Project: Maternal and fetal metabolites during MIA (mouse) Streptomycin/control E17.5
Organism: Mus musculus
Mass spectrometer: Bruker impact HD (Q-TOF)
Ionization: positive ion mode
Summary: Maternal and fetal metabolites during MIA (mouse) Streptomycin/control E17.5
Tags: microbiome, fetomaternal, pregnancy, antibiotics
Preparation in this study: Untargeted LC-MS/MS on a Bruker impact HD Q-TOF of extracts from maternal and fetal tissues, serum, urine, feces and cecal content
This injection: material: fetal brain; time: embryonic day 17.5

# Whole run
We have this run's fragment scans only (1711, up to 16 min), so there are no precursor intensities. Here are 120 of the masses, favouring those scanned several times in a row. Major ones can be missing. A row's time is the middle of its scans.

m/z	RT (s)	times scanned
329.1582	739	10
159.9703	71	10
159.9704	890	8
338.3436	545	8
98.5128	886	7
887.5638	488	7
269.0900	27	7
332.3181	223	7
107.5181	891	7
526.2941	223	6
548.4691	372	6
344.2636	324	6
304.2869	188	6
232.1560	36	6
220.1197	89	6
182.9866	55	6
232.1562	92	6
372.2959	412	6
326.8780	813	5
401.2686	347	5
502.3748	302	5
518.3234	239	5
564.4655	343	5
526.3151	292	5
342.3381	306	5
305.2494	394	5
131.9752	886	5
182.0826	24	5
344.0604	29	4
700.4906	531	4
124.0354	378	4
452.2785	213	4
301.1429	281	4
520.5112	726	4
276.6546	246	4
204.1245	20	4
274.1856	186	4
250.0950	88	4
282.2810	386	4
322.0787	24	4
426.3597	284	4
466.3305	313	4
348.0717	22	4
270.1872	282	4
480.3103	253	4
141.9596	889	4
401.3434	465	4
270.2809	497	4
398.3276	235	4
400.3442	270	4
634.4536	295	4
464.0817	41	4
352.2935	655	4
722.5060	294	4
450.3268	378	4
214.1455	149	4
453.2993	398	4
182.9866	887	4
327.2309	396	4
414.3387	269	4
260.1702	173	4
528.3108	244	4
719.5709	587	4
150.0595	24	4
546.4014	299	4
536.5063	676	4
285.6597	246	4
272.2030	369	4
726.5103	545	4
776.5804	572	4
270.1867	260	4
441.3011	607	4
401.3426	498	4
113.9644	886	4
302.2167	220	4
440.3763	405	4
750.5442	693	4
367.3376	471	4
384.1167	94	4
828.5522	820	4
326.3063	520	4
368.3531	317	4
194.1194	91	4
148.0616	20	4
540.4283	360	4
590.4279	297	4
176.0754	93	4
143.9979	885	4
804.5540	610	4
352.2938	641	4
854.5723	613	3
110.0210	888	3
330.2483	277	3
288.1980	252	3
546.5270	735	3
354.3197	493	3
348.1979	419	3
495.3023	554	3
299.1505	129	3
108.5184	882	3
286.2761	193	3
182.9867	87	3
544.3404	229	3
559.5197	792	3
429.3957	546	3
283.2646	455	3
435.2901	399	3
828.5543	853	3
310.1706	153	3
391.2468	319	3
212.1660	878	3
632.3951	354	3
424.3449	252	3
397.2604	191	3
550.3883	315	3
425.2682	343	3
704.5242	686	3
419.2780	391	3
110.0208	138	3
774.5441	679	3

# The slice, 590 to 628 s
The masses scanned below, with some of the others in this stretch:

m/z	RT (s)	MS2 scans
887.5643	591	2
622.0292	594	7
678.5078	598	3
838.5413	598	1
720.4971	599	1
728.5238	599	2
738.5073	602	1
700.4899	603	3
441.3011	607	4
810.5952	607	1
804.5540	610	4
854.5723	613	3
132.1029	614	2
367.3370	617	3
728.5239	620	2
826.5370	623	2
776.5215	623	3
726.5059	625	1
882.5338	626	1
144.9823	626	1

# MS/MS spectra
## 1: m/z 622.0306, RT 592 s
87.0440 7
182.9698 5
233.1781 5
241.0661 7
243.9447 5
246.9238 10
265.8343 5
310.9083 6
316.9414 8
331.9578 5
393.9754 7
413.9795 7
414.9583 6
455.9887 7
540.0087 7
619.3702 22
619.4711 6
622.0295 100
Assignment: Fragments with one fitting formula: 87.0440 C4H7O2+.

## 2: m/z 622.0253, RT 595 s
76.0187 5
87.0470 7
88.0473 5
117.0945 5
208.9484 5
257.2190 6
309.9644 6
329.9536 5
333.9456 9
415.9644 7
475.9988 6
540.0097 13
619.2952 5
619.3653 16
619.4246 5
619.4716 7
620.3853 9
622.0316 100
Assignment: Unassigned.

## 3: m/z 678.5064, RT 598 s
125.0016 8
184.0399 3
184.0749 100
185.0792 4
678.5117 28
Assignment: Lipid: PC 28:0 (C36H72NO8P, [M+H]+).
Annotated peaks: 678.5117 C36H73NO8P+ (precursor); 184.0749 C5H15NO4P+; 125.0016 C2H6O4P+

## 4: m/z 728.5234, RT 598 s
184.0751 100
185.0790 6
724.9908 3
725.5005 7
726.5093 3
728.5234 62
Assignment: PC 32:3, C40H74NO8P, [M+H]+; phosphatidylcholine by its class-specific fragments. Sum composition; the individual chains are not resolved.

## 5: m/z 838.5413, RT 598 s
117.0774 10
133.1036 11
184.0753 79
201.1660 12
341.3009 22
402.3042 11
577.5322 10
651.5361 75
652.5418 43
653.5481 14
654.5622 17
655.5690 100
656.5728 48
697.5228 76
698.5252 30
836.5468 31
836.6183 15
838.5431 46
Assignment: Best ion formula, uncertain: C49H77NO8P+. Likely class: Glycerophospholipids.
Annotated peaks: 838.5431 C49H77NO8P+ (precursor); 697.5228 C47H69O4+; 654.5622 C46H72NO+; 651.5361 C43H71O4+; 402.3042 C25H40NO3+; 201.1660 C15H21+

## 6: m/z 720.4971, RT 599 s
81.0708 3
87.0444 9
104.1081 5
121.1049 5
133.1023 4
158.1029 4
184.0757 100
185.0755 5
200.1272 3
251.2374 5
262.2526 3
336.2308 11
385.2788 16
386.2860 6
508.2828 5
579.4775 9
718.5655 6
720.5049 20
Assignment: The ion is C41H71NO7P+. Likely class: Glycerophospholipids.
Annotated peaks: 720.5049 C41H71NO7P+ (precursor); 508.2828 C27H43NO6P+; 336.2308 C16H35NO4P+; 251.2374 C17H31O+; 104.1081 C5H14NO+; 87.0444 C4H7O2+

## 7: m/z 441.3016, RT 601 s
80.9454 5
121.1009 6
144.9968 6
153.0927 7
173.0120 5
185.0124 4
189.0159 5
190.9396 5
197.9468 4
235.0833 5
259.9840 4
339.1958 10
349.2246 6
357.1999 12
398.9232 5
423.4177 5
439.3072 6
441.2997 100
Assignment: Best ion formula, uncertain: C26H42NaO4+. Another ion of the same compound would help confirm this.

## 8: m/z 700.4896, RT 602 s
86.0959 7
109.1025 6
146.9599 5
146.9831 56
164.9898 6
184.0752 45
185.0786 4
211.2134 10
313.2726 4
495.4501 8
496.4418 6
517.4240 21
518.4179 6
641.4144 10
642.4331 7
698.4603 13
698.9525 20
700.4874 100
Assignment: Comes out with scan 3, and the two masses fit one molecule, C36H72NO8P, as [M+H]+ there and [M+Na]+ here. Likely the lipid PC 28:0 (C36H72NO8P, [M+Na]+).
Annotated peaks: 700.4874 C36H72NNaO8P+ (precursor); 641.4144 C33H63NaO8P+; 518.4179 C30H57NNaO4+; 146.9831 C2H5NaO4P+; 109.1025 C8H13+; 86.0959 C5H12N+

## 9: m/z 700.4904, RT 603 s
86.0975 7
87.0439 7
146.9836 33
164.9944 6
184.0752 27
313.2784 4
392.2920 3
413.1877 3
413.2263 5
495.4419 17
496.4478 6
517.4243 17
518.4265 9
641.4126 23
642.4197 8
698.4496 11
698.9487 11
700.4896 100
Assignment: Elutes with scan 3, and together they fit one molecule, C36H72NO8P, as [M+H]+ there and [M+Na]+ here. Likely the lipid PC 28:0 (C36H72NO8P, [M+Na]+).
Annotated peaks: 700.4896 C36H72NNaO8P+ (precursor); 146.9836 C2H5NaO4P+; 87.0439 C4H7O2+; 86.0975 C5H12N+

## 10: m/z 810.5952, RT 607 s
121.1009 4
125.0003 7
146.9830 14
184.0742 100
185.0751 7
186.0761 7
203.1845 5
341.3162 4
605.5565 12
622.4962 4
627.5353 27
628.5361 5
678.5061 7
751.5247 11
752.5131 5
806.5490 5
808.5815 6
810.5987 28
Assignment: The ion is C44H86NNaO8P+. Likely class: Glycerophospholipids.
Annotated peaks: 810.5987 C44H86NNaO8P+ (precursor); 751.5247 C41H77NaO8P+; 146.9830 C2H5NaO4P+; 121.1009 C9H13+

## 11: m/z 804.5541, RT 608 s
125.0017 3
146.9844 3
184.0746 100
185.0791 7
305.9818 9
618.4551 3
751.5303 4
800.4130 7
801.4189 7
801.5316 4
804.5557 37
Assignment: Likely the lipid PC 38:7 (C46H78NO8P, [M+H]+).
Annotated peaks: 804.5557 C46H79NO8P+ (precursor); 184.0746 C5H15NO4P+

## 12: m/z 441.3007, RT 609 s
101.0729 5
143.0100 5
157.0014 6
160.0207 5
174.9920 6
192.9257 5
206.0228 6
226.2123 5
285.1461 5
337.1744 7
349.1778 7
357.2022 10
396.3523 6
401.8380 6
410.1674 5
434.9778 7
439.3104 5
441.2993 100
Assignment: Best ion formula, uncertain: C26H42NaO4+. Another ion of the same compound would help confirm this.

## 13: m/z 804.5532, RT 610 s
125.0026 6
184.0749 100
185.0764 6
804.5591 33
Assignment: PC 38:7, C46H78NO8P, [M+H]+; phosphatidylcholine by its class-specific fragments.
Annotated peaks: 804.5591 C46H79NO8P+ (precursor); 184.0749 C5H15NO4P+

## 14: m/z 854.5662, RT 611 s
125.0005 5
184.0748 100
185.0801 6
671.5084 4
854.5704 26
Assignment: Lipid PC 42:10 (C50H80NO8P, [M+H]+); chains and positions are not fixed.
Annotated peaks: 854.5704 C50H81NO8P+ (precursor); 184.0748 C5H15NO4P+; 125.0005 C2H6O4P+

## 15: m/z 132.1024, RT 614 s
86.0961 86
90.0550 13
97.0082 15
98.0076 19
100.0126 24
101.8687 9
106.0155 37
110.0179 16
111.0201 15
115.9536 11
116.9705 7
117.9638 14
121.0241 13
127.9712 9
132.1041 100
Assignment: C6H14NO2+; most likely C6H13NO2 as [M+H]+. No structure assigned.

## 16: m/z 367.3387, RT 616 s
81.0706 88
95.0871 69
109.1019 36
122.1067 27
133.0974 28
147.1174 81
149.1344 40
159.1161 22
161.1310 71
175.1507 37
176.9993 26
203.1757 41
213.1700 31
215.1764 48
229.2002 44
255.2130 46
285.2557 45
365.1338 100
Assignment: Fragments with one fitting formula: 149.1344 C11H17+, 147.1174 C11H15+, 133.0974 C5H13N2O2+, 109.1019 C8H13+, 95.0871 C7H11+, 81.0706 C6H9+.

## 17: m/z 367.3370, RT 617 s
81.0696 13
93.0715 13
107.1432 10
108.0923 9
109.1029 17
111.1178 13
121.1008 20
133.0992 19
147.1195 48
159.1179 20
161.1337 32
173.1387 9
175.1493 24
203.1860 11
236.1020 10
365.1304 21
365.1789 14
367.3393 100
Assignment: Best ion formula, uncertain: C27H43+.

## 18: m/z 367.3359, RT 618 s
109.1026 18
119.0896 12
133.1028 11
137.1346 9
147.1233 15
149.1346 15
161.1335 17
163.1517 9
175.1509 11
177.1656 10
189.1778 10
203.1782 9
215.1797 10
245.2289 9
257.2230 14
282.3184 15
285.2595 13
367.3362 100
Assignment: Best ion formula, uncertain: C27H43+. This scan alone may not settle the call.

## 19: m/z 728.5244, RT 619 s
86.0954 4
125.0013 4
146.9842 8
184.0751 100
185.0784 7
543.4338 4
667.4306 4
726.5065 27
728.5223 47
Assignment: C40H75NO8P+; most likely C40H74NO8P as [M+H]+. No structure assigned. Likely class: Glycerophospholipids.
Annotated peaks: 728.5223 C40H75NO8P+ (precursor); 184.0751 C5H15NO4P+; 146.9842 C4H4O4P+; 125.0013 C2H6O4P+

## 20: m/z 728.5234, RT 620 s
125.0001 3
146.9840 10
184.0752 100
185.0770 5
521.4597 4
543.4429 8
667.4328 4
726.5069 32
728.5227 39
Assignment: C40H75NO8P+; most likely C40H74NO8P as [M+H]+. No structure assigned. Likely class: Glycerophospholipids.
Annotated peaks: 728.5227 C40H75NO8P+ (precursor); 543.4429 C35H59O4+; 146.9840 C4H4O4P+

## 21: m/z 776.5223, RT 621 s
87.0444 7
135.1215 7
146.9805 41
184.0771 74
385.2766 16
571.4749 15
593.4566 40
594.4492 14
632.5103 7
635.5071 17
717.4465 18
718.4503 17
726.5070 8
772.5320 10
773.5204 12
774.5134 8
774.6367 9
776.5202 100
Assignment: Best ion formula, uncertain: C44H75NO8P+. Likely class: Glycerophospholipids.
Annotated peaks: 776.5202 C44H75NO8P+ (precursor); 726.5070 C40H73NO8P+; 718.4503 C40H65NO8P+; 635.5071 C42H67O4+; 571.4749 C37H63O4+; 385.2766 C25H37O3+; 184.0771 C12H10NO+; 87.0444 C4H7O2+

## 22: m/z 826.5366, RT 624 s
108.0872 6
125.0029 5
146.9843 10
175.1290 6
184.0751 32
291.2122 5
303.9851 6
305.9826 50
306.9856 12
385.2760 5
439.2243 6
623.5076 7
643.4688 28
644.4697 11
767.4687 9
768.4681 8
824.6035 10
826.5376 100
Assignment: Best ion formula, uncertain: C46H78NNaO8P+.
Annotated peaks: 826.5376 C46H78NNaO8P+ (precursor); 767.4687 C43H69NaO8P+; 146.9843 C4H4O4P+

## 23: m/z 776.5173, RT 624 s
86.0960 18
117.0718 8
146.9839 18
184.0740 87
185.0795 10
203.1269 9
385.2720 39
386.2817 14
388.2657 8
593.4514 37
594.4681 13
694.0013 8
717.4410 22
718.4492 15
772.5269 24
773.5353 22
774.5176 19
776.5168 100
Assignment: Fragments with one fitting formula: 117.0718 C9H9+, 86.0960 C5H12N+.

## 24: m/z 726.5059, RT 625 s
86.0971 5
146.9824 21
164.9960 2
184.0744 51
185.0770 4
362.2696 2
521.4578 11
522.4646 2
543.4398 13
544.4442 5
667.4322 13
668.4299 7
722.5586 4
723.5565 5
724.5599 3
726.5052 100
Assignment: Tentatively the lipid PC 32:4 (C40H72NO8P, [M+H]+). This scan alone may not settle the call.
Annotated peaks: 726.5052 C40H73NO8P+ (precursor); 668.4299 C36H63NO8P+; 667.4322 C37H64O8P+; 521.4578 C33H61O4+; 184.0744 C5H15NO4P+; 86.0971 C5H12N+

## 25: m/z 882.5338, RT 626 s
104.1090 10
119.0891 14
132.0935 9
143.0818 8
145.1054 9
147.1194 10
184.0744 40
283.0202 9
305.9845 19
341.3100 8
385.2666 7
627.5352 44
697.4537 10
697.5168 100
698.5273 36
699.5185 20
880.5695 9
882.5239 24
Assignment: [M+H]+ of PS 44:11, C50H76NO10P (rule-based lipid annotation).
Annotated peaks: 882.5239 C50H77NO10P+ (precursor); 697.4537 C45H61O6+; 627.5352 C41H71O4+

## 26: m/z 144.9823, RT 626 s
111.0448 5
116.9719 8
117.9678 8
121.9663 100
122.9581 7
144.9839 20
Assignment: Best ion formula, uncertain: C2H7ClO3P+. Much of the strong signal is not assigned to this ion.

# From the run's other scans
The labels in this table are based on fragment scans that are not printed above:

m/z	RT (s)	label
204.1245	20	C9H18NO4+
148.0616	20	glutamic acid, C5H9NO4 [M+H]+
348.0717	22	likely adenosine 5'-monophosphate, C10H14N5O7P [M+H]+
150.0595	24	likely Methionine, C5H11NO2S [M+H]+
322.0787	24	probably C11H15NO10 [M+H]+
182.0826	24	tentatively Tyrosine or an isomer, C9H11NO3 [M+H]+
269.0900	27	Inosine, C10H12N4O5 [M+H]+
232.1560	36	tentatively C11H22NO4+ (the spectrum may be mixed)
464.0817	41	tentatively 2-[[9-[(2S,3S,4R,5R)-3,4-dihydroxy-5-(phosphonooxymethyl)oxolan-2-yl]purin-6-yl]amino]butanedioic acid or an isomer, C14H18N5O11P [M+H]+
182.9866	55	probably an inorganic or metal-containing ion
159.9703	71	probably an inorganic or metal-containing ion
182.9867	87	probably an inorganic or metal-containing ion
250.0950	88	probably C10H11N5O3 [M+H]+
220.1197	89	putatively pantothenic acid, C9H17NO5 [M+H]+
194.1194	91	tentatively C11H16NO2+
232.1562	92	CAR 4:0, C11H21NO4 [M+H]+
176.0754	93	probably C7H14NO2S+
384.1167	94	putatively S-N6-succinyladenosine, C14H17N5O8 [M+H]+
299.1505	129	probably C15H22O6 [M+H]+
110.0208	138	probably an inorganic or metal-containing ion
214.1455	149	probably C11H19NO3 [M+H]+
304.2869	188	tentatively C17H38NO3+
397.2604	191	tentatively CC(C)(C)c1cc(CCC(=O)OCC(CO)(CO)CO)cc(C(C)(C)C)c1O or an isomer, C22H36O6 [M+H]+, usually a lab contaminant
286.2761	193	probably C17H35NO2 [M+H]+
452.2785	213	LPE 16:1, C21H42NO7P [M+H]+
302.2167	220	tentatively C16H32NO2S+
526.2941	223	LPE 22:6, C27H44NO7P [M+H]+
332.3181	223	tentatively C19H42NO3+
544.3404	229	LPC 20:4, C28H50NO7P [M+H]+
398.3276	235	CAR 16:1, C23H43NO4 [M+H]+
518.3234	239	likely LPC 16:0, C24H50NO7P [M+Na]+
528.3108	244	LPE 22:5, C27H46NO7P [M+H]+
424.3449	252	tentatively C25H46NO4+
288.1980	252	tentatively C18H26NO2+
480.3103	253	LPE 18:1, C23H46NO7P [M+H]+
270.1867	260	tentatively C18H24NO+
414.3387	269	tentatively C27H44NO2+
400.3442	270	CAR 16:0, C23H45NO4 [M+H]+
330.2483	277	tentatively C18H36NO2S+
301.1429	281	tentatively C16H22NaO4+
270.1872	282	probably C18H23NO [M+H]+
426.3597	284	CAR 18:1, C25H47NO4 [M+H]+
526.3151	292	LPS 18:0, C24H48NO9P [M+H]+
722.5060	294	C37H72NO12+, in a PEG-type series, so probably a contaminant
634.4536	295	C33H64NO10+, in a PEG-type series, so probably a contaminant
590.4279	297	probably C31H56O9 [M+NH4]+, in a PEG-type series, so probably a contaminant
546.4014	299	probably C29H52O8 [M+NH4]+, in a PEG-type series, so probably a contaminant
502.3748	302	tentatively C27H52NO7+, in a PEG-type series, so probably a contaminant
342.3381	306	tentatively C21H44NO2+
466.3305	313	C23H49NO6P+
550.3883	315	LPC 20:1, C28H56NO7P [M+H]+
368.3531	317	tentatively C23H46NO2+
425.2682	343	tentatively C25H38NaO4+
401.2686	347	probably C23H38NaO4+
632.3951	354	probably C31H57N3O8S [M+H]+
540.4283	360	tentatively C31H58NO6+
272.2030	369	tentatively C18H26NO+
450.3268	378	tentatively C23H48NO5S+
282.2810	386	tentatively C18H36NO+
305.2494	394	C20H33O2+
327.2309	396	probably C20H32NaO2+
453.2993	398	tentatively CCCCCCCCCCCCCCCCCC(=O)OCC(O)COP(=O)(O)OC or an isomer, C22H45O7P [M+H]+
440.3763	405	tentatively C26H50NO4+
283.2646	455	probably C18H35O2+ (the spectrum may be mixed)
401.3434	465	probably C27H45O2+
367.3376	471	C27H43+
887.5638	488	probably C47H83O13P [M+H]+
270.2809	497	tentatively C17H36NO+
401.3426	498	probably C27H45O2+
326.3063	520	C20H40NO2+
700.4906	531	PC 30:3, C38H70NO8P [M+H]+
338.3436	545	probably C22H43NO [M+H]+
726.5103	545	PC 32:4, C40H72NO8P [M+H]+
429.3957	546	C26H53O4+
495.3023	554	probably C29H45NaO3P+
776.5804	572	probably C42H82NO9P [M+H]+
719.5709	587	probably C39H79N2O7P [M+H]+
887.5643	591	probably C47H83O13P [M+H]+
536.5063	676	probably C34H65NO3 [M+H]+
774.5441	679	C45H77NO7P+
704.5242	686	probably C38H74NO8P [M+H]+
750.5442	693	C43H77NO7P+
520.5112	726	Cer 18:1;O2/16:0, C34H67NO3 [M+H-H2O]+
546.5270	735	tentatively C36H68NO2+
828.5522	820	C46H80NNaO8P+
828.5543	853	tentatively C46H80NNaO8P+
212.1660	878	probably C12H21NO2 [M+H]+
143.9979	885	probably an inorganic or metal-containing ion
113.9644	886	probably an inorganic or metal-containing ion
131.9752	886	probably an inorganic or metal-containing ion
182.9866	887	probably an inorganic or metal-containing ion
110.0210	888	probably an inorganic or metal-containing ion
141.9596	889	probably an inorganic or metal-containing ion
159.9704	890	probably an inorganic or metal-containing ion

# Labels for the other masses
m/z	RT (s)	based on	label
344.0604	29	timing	probably [M+Na]+ of the molecule that gives 322.0787 (C11H15NO10)
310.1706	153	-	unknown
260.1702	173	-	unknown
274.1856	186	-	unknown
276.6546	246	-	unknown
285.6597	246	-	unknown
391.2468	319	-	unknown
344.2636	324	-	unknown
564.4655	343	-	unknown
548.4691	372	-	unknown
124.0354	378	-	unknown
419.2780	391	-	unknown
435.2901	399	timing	probably [M+H-H2O]+ of the molecule that gives 453.2993 (tentatively CCCCCCCCCCCCCCCCCC(=O)OCC(O)COP(=O)(O)OC or an isomer)
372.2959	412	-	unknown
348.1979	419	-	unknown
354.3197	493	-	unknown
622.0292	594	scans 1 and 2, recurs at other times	unknown (perhaps background, or a peak's tail)
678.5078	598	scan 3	PC 28:0, C36H72NO8P [M+H]+
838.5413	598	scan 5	tentatively C49H77NO8P+
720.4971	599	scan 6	C41H71NO7P+
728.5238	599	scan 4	PC 32:3, C40H74NO8P [M+H]+
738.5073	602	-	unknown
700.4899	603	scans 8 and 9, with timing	probably [M+Na]+ of the molecule that gives 678.5078 (PC 28:0)
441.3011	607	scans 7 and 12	tentatively C26H42NaO4+
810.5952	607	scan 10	C44H86NNaO8P+
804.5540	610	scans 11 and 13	likely PC 38:7, C46H78NO8P [M+H]+
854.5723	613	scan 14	PC 42:10, C50H80NO8P [M+H]+
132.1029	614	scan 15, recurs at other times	probably C6H13NO2 [M+H]+ (perhaps background, or a peak's tail)
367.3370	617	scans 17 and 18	tentatively C27H43+
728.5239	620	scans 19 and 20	probably C40H74NO8P [M+H]+
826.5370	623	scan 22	tentatively C46H78NNaO8P+
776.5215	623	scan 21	tentatively C44H75NO8P+
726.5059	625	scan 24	tentatively PC 32:4, C40H72NO8P [M+H]+
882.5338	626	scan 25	PS 44:11, C50H76NO10P [M+H]+
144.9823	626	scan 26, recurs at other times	tentatively C2H7ClO3P+ (the spectrum may be mixed) (perhaps background, or a peak's tail)
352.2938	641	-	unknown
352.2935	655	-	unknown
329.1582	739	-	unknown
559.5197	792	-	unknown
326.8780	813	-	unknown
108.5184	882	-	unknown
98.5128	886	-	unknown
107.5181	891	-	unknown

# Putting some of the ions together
- At 24 s, 2 masses probably come from one molecule, C11H15NO10: 322.0787 [M+H]+ and 344.0604 [M+Na]+.
- At 398 s, 2 masses probably come from one molecule, tentatively CCCCCCCCCCCCCCCCCC(=O)OCC(O)COP(=O)(O)OC or an isomer (C22H45O7P): 453.2993 [M+H]+ and 435.2901 [M+H-H2O]+.
- At 598 s, 2 masses probably come from one molecule, PC 28:0 (C36H72NO8P): 678.5078 [M+H]+ and 700.4899 [M+Na]+.